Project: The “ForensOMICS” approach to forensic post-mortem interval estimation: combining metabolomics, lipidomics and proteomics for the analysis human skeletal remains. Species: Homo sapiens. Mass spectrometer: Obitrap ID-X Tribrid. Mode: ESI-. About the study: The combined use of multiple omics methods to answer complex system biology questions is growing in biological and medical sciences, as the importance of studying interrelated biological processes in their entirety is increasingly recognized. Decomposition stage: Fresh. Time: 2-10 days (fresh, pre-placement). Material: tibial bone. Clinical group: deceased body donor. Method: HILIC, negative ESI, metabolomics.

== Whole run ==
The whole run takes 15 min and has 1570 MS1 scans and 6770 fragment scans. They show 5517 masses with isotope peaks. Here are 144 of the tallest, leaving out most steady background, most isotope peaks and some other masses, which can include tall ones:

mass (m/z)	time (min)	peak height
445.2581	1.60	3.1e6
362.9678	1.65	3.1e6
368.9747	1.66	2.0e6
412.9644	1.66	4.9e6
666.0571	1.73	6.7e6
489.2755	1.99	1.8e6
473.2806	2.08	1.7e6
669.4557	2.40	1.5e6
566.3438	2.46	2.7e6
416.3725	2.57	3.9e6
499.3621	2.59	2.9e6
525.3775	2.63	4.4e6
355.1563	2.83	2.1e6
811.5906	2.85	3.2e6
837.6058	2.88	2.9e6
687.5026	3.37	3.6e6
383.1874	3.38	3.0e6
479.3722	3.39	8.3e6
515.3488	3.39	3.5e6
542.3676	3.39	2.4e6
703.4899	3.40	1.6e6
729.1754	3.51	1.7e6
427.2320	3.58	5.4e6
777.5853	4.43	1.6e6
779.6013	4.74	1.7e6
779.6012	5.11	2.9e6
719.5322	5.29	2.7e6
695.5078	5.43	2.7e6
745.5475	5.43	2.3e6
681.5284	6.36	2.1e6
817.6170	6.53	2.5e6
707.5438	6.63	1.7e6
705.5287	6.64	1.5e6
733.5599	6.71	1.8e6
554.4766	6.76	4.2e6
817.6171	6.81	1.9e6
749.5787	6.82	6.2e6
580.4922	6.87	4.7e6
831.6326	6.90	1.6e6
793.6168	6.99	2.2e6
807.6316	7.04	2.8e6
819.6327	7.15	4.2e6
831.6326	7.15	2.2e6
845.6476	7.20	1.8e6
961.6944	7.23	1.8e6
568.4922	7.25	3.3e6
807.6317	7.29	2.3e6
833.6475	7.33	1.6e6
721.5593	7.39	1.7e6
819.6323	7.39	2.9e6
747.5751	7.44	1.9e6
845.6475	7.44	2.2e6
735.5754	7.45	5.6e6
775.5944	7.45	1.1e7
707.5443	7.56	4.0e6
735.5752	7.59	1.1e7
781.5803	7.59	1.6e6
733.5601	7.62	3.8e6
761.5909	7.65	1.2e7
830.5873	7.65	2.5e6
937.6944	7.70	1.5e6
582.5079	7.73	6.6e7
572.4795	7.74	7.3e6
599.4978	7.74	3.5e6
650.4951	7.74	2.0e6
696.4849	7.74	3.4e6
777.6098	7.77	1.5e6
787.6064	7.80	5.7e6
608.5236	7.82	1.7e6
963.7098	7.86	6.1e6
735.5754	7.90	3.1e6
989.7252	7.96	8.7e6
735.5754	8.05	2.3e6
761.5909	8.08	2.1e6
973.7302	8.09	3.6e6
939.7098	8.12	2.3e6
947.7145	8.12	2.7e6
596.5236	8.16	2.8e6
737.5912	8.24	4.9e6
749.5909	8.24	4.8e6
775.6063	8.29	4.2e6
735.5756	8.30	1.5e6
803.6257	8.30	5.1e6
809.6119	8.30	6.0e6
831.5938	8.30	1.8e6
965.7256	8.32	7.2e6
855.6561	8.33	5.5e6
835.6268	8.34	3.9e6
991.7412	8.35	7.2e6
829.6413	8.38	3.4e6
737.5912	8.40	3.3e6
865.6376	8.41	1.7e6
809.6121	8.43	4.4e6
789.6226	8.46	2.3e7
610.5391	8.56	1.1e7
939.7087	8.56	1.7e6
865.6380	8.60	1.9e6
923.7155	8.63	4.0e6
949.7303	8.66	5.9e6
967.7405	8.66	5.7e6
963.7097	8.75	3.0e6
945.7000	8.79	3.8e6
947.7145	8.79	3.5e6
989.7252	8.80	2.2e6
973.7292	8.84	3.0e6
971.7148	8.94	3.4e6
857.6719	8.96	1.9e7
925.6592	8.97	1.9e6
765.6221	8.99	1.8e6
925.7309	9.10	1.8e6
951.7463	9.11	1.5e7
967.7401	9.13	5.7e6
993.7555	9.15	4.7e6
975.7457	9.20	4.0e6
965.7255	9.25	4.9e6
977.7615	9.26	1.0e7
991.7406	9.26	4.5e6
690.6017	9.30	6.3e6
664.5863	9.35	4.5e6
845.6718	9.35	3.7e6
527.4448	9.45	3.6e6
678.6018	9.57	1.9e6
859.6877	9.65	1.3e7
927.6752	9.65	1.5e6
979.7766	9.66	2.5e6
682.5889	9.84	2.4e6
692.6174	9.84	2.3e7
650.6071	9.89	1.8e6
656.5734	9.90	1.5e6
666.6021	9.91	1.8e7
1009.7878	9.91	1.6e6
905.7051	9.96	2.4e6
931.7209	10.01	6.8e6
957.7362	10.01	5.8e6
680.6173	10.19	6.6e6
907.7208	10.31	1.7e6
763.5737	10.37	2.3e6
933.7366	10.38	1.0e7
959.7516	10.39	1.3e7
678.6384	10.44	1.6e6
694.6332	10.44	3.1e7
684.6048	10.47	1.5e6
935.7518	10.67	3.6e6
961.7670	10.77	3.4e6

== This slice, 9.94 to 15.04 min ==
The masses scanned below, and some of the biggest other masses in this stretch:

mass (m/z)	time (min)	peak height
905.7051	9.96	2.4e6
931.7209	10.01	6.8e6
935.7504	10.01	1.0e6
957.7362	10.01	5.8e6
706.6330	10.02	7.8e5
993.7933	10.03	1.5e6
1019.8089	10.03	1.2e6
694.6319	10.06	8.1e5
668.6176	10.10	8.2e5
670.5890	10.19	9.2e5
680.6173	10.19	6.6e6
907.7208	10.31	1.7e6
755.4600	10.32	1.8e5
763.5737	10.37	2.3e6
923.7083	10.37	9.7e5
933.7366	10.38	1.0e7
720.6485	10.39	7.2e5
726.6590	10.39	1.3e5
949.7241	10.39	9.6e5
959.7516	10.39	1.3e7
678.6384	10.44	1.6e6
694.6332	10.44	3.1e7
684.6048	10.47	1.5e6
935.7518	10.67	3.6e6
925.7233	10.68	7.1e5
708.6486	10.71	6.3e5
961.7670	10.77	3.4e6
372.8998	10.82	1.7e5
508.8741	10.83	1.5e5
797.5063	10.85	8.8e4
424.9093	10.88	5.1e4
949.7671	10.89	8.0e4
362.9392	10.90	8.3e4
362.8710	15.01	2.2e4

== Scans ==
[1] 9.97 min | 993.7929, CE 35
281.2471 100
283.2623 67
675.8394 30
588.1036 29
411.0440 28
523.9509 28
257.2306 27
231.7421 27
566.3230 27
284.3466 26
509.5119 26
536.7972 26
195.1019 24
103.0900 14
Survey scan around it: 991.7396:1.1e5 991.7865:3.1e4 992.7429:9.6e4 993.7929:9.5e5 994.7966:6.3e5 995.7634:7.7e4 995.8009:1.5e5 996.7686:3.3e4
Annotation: Best ion formula, uncertain: C66H105O6-. A better scan would help confirm this.

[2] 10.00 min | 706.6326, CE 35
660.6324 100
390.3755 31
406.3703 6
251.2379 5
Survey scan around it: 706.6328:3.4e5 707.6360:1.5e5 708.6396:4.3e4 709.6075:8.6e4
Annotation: Tentatively the lipid Cer 43:2;O2 (C43H83NO3, [M+HCOO]-).
Peak assignments: 251.2379 C17H31O-; 390.3755 C26H48NO-; 406.3703 C26H48NO2-; 660.6324 C43H82NO3-

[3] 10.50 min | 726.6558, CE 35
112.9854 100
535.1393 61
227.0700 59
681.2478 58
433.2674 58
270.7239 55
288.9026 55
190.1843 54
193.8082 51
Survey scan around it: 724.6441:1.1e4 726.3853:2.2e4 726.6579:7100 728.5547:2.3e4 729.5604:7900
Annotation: Best ion formula, uncertain: C44H88NO6-. A better scan would help confirm this. Much of the strong signal is not assigned to this ion. The spectrum may be mixed.

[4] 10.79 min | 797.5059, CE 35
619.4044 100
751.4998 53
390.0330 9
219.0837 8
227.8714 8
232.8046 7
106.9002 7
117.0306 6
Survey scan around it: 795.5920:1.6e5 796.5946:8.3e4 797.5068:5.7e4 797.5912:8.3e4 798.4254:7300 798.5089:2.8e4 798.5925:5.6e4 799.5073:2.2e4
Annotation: Best ion formula, uncertain: C43H73O13-. The spectrum may be mixed.
Peak assignments: 619.4044 C32H59O11-; 751.4998 C42H71O11-

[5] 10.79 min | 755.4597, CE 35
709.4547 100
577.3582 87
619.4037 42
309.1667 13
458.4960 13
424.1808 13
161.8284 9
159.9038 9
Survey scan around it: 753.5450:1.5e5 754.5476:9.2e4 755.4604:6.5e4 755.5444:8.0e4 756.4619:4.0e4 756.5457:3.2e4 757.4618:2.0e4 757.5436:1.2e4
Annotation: Losses from the precursor: CH2O2 to 709.4547. Formula candidates: C52H64ClO2-, score 0.23; C46H63N2O7-, score 0.08. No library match. The spectrum may be mixed.

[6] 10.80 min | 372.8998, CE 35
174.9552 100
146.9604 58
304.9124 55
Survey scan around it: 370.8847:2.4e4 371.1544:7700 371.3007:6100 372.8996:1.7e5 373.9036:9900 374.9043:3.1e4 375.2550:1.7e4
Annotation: Reads as inorganic or metal-containing ion.

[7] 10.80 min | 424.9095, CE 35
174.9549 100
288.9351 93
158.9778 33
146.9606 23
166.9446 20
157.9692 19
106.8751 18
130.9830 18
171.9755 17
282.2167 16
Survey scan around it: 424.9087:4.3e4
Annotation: Reads as inorganic or metal-containing ion.

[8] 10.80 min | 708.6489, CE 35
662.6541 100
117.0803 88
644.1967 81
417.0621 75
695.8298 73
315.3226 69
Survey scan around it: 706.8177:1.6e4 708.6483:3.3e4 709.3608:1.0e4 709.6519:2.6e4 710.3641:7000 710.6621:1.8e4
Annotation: Best ion formula, uncertain: C44H86NO5-. A better scan would help confirm this.

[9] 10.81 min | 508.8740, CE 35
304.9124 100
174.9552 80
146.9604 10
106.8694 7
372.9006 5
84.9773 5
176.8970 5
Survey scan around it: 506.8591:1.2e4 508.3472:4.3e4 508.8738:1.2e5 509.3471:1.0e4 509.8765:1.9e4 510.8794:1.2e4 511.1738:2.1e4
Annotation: Reads as inorganic or metal-containing ion.

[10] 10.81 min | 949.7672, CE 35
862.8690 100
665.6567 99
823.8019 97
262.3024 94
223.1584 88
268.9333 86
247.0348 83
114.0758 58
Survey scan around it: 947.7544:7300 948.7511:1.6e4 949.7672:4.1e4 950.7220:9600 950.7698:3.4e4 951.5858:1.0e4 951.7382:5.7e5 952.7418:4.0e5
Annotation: Best ion formula, uncertain: C57H105O10-. This ion alone may not settle the call. Much of the strong signal is not assigned to this ion.

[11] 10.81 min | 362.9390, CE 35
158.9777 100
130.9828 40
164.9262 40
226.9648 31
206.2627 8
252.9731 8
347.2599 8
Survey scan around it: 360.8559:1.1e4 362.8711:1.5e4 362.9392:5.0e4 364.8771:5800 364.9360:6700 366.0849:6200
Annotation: Reads as inorganic or metal-containing ion.

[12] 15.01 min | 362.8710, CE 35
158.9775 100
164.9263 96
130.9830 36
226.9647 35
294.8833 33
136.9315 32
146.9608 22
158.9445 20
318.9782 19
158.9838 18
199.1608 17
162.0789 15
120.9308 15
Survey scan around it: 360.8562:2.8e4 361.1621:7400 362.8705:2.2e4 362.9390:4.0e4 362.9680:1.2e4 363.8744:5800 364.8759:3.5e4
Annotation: Reads as inorganic or metal-containing ion. The spectrum may be mixed.

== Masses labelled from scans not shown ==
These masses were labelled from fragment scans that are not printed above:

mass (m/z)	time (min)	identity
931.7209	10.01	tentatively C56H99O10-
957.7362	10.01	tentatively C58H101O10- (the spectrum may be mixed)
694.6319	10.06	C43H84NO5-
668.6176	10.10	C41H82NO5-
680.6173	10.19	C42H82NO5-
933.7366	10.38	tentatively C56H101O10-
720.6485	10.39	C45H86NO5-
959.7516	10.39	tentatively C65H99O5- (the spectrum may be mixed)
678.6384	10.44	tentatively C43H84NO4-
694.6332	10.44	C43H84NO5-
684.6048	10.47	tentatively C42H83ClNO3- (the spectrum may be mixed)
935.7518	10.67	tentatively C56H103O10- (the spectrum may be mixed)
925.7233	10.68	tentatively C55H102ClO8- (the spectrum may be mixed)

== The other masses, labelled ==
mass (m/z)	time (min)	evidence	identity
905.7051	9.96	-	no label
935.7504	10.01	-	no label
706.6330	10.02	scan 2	tentatively Cer 43:2;O2, C43H83NO3 [M+HCOO]-
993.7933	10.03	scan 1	tentatively C66H105O6-
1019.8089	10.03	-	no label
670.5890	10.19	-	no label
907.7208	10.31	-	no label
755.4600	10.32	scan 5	no label
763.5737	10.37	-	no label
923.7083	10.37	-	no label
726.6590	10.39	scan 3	tentatively C44H88NO6- (the spectrum may be mixed)
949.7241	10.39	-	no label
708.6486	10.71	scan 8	tentatively C44H86NO5-
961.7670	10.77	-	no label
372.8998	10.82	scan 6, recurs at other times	probably an inorganic or metal-containing ion (perhaps background, or a peak's tail)
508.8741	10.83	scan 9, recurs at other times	probably an inorganic or metal-containing ion (perhaps background, or a peak's tail)
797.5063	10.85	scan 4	tentatively C43H73O13- (the spectrum may be mixed)
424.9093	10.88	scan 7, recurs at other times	probably an inorganic or metal-containing ion (perhaps background, or a peak's tail)
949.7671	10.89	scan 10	tentatively C57H105O10- (the spectrum may be mixed)
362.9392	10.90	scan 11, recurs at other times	probably an inorganic or metal-containing ion (perhaps background, or a peak's tail)
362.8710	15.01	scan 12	probably an inorganic or metal-containing ion